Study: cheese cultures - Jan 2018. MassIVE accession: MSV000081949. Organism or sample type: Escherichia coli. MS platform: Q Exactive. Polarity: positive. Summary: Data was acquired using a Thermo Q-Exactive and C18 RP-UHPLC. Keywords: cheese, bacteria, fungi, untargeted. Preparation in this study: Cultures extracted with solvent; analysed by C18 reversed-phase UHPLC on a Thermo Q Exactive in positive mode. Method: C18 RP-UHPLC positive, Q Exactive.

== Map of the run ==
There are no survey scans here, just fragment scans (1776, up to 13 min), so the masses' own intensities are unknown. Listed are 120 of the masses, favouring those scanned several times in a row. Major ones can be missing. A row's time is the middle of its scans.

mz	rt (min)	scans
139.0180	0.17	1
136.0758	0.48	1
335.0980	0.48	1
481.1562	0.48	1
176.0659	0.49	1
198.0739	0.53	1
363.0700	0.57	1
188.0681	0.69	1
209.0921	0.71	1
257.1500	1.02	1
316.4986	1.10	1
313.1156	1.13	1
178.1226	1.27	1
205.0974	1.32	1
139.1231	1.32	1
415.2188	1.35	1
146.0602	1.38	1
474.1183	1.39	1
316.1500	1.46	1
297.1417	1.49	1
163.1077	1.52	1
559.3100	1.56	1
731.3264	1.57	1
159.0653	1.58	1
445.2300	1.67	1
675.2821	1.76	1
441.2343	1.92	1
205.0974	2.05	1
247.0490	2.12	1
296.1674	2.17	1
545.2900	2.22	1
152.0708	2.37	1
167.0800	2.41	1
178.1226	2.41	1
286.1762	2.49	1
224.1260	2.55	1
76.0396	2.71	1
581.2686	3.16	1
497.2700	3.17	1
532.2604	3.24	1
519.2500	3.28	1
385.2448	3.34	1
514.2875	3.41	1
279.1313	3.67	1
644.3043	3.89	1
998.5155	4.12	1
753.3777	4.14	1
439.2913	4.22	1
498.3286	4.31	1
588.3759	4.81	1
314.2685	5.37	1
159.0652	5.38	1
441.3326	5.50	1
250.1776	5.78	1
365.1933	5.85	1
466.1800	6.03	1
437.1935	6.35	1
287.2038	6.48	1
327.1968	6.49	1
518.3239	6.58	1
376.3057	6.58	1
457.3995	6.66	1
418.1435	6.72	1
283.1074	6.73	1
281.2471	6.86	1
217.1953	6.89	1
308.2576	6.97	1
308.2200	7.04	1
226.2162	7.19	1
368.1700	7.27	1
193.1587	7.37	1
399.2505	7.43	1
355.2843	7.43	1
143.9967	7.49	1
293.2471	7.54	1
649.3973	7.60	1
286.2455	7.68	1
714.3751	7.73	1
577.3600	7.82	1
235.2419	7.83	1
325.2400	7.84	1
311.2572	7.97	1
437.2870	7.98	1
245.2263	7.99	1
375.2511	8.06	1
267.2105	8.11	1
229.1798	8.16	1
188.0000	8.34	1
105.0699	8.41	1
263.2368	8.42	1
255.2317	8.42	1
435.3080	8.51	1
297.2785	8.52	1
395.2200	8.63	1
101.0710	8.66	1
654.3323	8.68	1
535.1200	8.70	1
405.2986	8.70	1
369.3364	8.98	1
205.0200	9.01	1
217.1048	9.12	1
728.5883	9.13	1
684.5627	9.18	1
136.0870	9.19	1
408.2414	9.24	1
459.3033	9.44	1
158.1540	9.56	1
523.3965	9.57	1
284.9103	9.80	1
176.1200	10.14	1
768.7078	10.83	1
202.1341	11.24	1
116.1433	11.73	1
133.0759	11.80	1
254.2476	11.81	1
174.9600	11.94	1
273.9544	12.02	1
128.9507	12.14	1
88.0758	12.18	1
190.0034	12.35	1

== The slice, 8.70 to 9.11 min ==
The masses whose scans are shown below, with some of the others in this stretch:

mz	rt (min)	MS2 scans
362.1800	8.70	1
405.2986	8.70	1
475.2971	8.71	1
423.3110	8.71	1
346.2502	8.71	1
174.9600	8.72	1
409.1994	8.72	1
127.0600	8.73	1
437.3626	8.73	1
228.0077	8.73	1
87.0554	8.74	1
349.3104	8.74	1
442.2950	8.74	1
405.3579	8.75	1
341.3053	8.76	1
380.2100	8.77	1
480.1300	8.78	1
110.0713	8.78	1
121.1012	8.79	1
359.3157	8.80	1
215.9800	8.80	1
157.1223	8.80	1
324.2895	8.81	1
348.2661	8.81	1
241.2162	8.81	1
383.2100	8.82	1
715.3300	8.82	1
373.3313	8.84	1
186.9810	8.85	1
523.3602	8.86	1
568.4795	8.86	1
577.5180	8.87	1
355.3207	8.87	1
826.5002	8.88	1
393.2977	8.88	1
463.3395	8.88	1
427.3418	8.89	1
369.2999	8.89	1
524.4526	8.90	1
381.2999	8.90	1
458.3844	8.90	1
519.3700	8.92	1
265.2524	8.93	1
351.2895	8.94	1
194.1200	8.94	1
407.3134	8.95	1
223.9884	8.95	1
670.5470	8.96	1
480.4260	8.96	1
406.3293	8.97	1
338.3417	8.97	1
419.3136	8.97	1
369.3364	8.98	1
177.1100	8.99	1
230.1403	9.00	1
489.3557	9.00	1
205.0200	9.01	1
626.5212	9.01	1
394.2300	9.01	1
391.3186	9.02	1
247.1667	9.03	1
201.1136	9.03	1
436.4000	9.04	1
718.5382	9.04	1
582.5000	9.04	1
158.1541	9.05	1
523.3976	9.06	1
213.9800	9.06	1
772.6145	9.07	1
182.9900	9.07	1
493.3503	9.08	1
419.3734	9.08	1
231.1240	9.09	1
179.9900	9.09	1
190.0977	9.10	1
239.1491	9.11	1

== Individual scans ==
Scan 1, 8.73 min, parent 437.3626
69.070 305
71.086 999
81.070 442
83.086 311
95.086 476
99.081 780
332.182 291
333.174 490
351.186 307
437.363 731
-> Small ions: 99.081 C6H11O+, 95.086 C7H11+, 83.086 C6H11+, 81.070 C6H9+, 71.086 C5H11+, 69.070 C5H9+.

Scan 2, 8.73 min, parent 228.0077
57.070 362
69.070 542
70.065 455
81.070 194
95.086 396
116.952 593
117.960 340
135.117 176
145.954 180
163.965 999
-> Likely inorganic or metal-containing ion. This scan alone may not settle the call. Confidence 0.78.

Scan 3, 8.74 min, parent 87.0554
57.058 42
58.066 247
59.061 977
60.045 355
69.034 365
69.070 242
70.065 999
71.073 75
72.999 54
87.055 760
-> Ion C3H7N2O+, likely [M+H]+ of C3H6N2O; structure open.

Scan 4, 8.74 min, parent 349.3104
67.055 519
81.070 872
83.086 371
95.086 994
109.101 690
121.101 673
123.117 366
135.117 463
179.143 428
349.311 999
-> Ion formula C23H41O2+; adduct and structure open. Confidence 1.00.
Assigned peaks: 349.311: precursor; 179.143: C12H19O+; 135.117: C10H15+; 123.117: C9H15+; 121.101: C9H13+; 109.101: C8H13+; 95.086: C7H11+; 83.086: C6H11+; 81.070: C6H9+; 67.055: C5H7+

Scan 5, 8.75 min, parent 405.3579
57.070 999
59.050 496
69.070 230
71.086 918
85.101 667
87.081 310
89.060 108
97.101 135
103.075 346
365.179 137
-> Ion C23H49O5+, likely [M+H]+ of C23H48O5; structure open. Confidence 0.79.
Assigned peaks: 103.075: C5H11O2+; 97.101: C7H13+; 87.081: C5H11O+; 85.101: C6H13+; 71.086: C5H11+; 69.070: C5H9+; 59.050: C3H7O+; 57.070: C4H9+

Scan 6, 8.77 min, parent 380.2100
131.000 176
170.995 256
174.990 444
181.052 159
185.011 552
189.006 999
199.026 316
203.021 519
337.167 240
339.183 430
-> Likely metal adduct ion. Confidence 0.87.

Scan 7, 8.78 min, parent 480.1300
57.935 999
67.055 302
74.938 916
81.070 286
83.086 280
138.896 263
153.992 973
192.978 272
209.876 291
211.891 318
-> Small ions: 83.086 C6H11+, 81.070 C6H9+, 67.055 C5H7+.

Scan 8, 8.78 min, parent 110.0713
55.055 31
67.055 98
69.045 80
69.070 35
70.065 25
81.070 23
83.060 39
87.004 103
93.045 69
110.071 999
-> Ion formula C5H8N3+; adduct and structure open.

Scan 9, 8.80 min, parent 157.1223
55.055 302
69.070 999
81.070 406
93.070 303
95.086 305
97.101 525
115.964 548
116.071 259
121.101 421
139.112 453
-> Precursor loses H2O to 139.112, 2 H2O to 121.101, C2H4O2 to 97.101. Small ions: 139.112 C9H15O+, 97.101 C7H13+, 95.086 C7H11+, 81.070 C6H9+, 69.070 C5H9+, 55.055 C4H7+.

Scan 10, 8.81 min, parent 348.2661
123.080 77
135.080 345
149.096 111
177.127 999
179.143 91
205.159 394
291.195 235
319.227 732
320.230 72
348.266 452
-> Small ions: 149.096 C10H13O+, 135.080 C9H11O+, 123.080 C8H11O+.

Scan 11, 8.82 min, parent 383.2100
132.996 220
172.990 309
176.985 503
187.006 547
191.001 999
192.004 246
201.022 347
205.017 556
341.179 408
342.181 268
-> Ranked ion formulas (unconfirmed): C17H35O7S+, score 0.54. Top candidate: [M+H]+ of C17H34O7S. Under C17H35O7S+: assigned ions: 205.017 C7H9O5S+, 201.022 C8H9O4S+, 191.001 C6H7O5S+, 187.006 C7H7O4S+, 176.985 C5H5O5S+, 172.990 C6H5O4S+, 132.996 C4H5O3S+.

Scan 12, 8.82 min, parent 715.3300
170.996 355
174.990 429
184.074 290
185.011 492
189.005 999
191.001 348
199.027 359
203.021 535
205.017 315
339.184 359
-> No confident match or formula.

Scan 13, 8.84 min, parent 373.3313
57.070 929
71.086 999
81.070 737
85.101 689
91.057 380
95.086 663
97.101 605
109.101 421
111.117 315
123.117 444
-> Likely the lipid MG 19:0 (C22H44O4, [M+H]+). Confidence 0.81.
Assigned peaks: 123.117: C9H15+; 111.117: C8H15+; 109.101: C8H13+; 97.101: C7H13+; 95.086: C7H11+; 85.101: C6H13+; 81.070: C6H9+; 71.086: C5H11+; 57.070: C4H9+

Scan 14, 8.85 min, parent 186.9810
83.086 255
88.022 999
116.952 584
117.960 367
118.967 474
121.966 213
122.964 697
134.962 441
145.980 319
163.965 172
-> Likely inorganic or metal-containing ion. Confidence 0.80.

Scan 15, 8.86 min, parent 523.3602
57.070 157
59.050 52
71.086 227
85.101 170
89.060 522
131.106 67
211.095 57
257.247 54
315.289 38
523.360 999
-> Small ions: 89.060 C4H9O2+, 85.101 C6H13+, 71.086 C5H11+, 59.050 C3H7O+, 57.070 C4H9+.

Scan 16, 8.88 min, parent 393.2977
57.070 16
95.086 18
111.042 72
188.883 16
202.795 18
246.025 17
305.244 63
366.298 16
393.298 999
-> Ion C22H42NaO4+, likely [M+Na]+ of C22H42O4; structure open. Confidence 0.70.
Assigned peaks: 393.298: precursor; 305.244: C18H34NaO2+; 111.042: C4H8NaO2+; 95.086: C7H11+; 57.070: C4H9+

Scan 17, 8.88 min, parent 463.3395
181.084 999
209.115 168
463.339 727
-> Best ion formula, uncertain: C26H48NaO5+. Confidence 0.60.
Assigned peaks: 463.339: precursor; 209.115: C10H18NaO3+; 181.084: C8H14NaO3+

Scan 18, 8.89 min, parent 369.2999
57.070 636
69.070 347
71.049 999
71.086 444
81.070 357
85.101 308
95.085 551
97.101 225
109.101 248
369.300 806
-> Best ion formula, uncertain: C22H41O4+.
Assigned peaks: 369.300: precursor; 109.101: C8H13+; 97.101: C7H13+; 95.085: C7H11+; 85.101: C6H13+; 81.070: C6H9+; 71.086: C5H11+; 71.049: C4H7O+; 69.070: C5H9+; 57.070: C4H9+

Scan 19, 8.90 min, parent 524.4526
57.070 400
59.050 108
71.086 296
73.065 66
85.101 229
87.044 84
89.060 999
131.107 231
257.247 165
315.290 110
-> Ion C28H62NO7+, likely [M+NH4]+ of C28H58O7; structure open. Confidence 0.98.
Assigned peaks: 257.247: C16H33O2+; 131.107: C7H15O2+; 87.044: C4H7O2+; 85.101: C6H13+; 73.065: C4H9O+; 71.086: C5H11+; 59.050: C3H7O+; 57.070: C4H9+
Candidates for C28H58O7 [M+NH4]+, with the chance of each: 0.16 CCCCCCCCCCCCOCC(C)OCC(C)OCC(C)OCC(C)OCCOCCO; 0.84 other

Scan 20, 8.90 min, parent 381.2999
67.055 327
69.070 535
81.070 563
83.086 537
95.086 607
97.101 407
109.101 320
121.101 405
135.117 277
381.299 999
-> Best ion formula, uncertain: C23H41O4+.
Assigned peaks: 381.299: precursor; 135.117: C10H15+; 121.101: C9H13+; 109.101: C8H13+; 97.101: C7H13+; 95.086: C7H11+; 83.086: C6H11+; 81.070: C6H9+; 69.070: C5H9+; 67.055: C5H7+

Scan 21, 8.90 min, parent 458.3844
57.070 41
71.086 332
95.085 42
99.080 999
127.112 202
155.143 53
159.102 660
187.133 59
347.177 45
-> Ranked ion formulas (unconfirmed): C26H52NO5+, score 0.86. Under C26H52NO5+: assigned product ions: 187.133 C10H19O3+, 159.102 C8H15O3+, 155.143 C10H19O+, 127.112 C8H15O+, 99.080 C6H11O+, 95.085 C7H11+, 71.086 C5H11+, 57.070 C4H9+.

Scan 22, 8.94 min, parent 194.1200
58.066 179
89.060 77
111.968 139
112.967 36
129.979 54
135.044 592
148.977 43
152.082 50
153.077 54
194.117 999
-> Small ions: 89.060 C4H9O2+, 58.066 C3H8N+.

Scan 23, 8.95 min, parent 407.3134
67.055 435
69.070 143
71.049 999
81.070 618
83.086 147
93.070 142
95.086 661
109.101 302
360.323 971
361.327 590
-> Small ions: 109.101 C8H13+, 95.086 C7H11+, 93.070 C7H9+, 83.086 C6H11+, 81.070 C6H9+, 71.049 C4H7O+, 69.070 C5H9+, 67.055 C5H7+.

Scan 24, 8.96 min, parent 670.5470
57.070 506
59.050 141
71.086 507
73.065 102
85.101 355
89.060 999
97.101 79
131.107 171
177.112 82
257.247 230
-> Ion C35H76NO10+, likely [M+NH4]+ of C35H72O10; structure open. Confidence 0.97.
Assigned peaks: 257.247: C16H33O2+; 131.107: C7H15O2+; 97.101: C7H13+; 85.101: C6H13+; 73.065: C4H9O+; 71.086: C5H11+; 59.050: C3H7O+; 57.070: C4H9+
Candidates for C35H72O10 [M+NH4]+, with the chance of each: 0.07 CCCCCCCCCCCCOCC(C)OCC(C)OCC(C)OCC(C)OCC(C)OCCOCCOCCOCCO; 0.07 CCCCCCCCCCCCOCCOCCOCCOCCOCCOCCOCCOCCOCCOCCCCC; 0.05 CCCCCCCCCCCCOCCOCCOCCOCCOC(C)COC(C)COC(C)COC(C)COC(C)CO; 0.05 CCCCCCCCCCCCOCCOCCOCCOCCOCCOCCOCCOCCOCCOCC(C)CC; 0.76 other

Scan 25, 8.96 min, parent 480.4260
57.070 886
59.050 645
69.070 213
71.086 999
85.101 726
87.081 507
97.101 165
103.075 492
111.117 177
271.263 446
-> Ion C26H58NO6+, likely [M+NH4]+ of C26H54O6; structure open. Confidence 0.82.
Assigned peaks: 111.117: C8H15+; 103.075: C5H11O2+; 97.101: C7H13+; 87.081: C5H11O+; 85.101: C6H13+; 71.086: C5H11+; 69.070: C5H9+; 59.050: C3H7O+; 57.070: C4H9+
Candidates for C26H54O6 [M+NH4]+, with the chance of each: 0.12 CCCCCCCCCCCCOCCOCC(C)OCC(C)OCC(C)OCC(C)O (in silico); 0.88 other

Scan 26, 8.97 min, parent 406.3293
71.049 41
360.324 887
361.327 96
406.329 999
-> Best ion formula, uncertain: C23H45NNaO3+. Confidence 0.59.
Assigned peaks: 406.329: precursor; 360.324: C22H43NNaO+; 71.049: C4H7O+

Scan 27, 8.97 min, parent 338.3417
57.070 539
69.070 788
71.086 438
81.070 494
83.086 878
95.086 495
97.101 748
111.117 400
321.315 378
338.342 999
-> Ion C22H44NO+, likely [M+H]+ of C22H43NO; structure open. Confidence 0.95. Likely class: Fatty Acyls.
Assigned peaks: 338.342: precursor; 321.315: C22H41O+; 111.117: C8H15+; 97.101: C7H13+; 95.086: C7H11+; 83.086: C6H11+; 81.070: C6H9+; 71.086: C5H11+; 69.070: C5H9+; 57.070: C4H9+

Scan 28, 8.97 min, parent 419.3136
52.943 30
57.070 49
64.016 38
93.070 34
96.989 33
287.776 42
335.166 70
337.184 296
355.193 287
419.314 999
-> Ion formula C24H44NaO4+; adduct and structure open. This scan alone may not settle the call.

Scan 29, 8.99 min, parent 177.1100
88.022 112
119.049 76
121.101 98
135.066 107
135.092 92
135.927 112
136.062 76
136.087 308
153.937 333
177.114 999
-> No confident match or formula.

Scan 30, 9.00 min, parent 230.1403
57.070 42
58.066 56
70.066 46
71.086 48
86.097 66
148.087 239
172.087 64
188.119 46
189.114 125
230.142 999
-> Small ions: 148.087 C8H10N3+, 86.097 C5H12N+, 71.086 C5H11+, 70.066 C4H8N+, 58.066 C3H8N+, 57.070 C4H9+. Ranked ion formulas (unconfirmed): C12H16N5+, score 0.42.

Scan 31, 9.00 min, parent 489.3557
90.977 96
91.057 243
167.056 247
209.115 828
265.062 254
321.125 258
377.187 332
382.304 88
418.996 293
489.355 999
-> Unassigned.

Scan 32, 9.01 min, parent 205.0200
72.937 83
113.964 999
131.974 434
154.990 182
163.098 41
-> Likely inorganic or metal-containing ion. Confidence 0.80.

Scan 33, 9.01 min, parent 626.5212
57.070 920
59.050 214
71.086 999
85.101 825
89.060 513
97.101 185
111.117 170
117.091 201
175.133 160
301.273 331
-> [M+NH4]+ of C33H68O9; a weak lead is CCCCCCCCCCCCCCOCC(C)OCC(C)OCC(C)OCCOCCOCCOCCOCCO or something close to it. Confidence 0.51.
Assigned peaks: 301.273: C18H37O3+; 175.133: C9H19O3+; 117.091: C6H13O2+; 111.117: C8H15+; 97.101: C7H13+; 85.101: C6H13+; 71.086: C5H11+; 59.050: C3H7O+; 57.070: C4H9+

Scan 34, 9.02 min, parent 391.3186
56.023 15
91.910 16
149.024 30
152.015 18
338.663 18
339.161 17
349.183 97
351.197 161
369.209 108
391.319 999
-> Ion formula C23H44NaO3+; adduct and structure open. This ion alone may not settle the call.

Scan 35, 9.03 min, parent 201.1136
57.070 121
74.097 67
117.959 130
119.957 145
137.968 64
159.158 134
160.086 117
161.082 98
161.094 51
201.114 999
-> Likely inorganic or metal-containing ion. This scan alone may not settle the call. Confidence 0.78.

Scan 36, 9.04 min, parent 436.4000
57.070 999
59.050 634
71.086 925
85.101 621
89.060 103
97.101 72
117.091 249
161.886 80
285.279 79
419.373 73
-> [M+NH4]+ of C24H50O5; a weak lead is CCCCCCCCCCCCOCC(C)OCC(C)OCC(C)OCC(C)O or something close to it. Confidence 0.55. Likely class: Organooxygen compounds.
Assigned peaks: 419.373: C24H51O5+; 117.091: C6H13O2+; 97.101: C7H13+; 85.101: C6H13+; 71.086: C5H11+; 59.050: C3H7O+; 57.070: C4H9+

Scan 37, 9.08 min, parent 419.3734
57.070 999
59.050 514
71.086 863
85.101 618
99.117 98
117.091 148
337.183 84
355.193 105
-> Elutes with scan 36, and the two masses fit one molecule, C24H50O5, as [M+NH4]+ there and [M+H]+ here. [M+H]+ of C24H50O5; a weak lead is CCCCCCCCCCCCOCC(C)OCC(C)OCC(C)OCC(C)O or something close to it. Confidence 0.54. Likely class: Organooxygen compounds.
Assigned peaks: 117.091: C6H13O2+; 99.117: C7H15+; 85.101: C6H13+; 71.086: C5H11+; 59.050: C3H7O+; 57.070: C4H9+

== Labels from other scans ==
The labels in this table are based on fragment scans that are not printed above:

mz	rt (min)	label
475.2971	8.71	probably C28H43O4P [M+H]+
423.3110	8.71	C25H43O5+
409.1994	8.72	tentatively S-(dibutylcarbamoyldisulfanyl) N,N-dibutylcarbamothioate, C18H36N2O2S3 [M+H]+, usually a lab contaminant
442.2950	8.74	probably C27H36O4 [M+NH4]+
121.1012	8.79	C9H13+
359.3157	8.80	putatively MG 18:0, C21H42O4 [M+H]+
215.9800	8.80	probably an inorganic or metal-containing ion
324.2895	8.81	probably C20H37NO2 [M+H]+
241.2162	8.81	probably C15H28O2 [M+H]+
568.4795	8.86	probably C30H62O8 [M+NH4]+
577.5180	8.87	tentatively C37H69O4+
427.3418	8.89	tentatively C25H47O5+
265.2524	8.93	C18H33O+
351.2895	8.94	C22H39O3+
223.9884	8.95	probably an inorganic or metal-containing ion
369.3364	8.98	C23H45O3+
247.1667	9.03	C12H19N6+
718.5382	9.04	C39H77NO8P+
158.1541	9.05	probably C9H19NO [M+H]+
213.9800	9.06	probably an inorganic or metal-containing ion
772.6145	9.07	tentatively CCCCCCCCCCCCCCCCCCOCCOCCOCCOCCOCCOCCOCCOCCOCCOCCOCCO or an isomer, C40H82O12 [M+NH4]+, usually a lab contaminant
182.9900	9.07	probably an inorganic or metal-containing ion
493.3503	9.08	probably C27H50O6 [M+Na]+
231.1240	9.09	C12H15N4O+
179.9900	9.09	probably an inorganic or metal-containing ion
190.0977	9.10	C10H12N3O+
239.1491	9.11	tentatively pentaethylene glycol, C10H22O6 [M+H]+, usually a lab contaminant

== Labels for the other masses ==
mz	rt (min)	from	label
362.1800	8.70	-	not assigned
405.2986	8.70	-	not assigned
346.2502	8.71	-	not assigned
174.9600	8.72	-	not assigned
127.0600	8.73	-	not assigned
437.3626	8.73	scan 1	not assigned
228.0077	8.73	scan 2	probably an inorganic or metal-containing ion
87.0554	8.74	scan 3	probably C3H6N2O [M+H]+
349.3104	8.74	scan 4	C23H41O2+
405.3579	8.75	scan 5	probably C23H48O5 [M+H]+
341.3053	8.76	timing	probably [M+H-H2O]+ of the molecule that gives 359.3157 (putatively MG 18:0)
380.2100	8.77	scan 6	probably a metal adduct ion
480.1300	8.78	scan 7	not assigned
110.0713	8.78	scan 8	probably C5H8N3+
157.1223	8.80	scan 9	not assigned
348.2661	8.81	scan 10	not assigned
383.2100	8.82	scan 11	not assigned
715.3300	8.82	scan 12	not assigned
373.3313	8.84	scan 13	likely MG 19:0, C22H44O4 [M+H]+
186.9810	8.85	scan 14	probably an inorganic or metal-containing ion
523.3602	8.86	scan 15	not assigned
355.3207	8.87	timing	probably [M+H-H2O]+ of the molecule that gives 373.3313 (likely MG 19:0)
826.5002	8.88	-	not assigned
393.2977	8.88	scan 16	probably C22H42O4 [M+Na]+
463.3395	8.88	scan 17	tentatively C26H48NaO5+
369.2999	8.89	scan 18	tentatively C22H41O4+
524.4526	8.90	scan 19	probably C28H58O7 [M+NH4]+
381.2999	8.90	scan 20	tentatively C23H41O4+
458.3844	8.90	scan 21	not assigned
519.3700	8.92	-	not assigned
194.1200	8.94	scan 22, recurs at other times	not assigned (perhaps background, or a peak's tail)
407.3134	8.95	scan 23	not assigned
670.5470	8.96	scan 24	probably C35H72O10 [M+NH4]+
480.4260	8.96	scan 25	probably C26H54O6 [M+NH4]+
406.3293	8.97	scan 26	tentatively C23H45NNaO3+
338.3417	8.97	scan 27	probably C22H43NO [M+H]+
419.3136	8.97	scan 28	probably C24H44NaO4+
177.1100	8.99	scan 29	not assigned
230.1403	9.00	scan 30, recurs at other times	not assigned (perhaps background, or a peak's tail)
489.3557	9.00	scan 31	not assigned
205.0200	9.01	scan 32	probably an inorganic or metal-containing ion
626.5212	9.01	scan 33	tentatively CCCCCCCCCCCCCCOCC(C)OCC(C)OCC(C)OCCOCCOCCOCCOCCO or an isomer, C33H68O9 [M+NH4]+, usually a lab contaminant
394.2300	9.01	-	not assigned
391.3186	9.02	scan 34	probably C23H44NaO3+
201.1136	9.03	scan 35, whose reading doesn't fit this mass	not assigned
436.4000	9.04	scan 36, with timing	probably [M+NH4]+ of the molecule that gives 419.3734 (tentatively CCCCCCCCCCCCOCC(C)OCC(C)OCC(C)OCC(C)O or an isomer), usually a lab contaminant
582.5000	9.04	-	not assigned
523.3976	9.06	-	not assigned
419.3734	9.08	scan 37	tentatively CCCCCCCCCCCCOCC(C)OCC(C)OCC(C)OCC(C)O or an isomer, C24H50O5 [M+H]+, usually a lab contaminant

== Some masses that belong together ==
- At 8.80 min, 2 masses probably come from one molecule, putatively MG 18:0 (C21H42O4): 359.3157 [M+H]+ and 341.3053 [M+H-H2O]+.
- At 8.84 min, 2 masses probably come from one molecule, likely MG 19:0 (C22H44O4): 373.3313 [M+H]+ and 355.3207 [M+H-H2O]+.
- At 9.08 min, 2 masses probably come from one molecule, tentatively CCCCCCCCCCCCOCC(C)OCC(C)OCC(C)OCC(C)O or an isomer (C24H50O5), usually a lab contaminant: 419.3734 [M+H]+ and 436.4000 [M+NH4]+.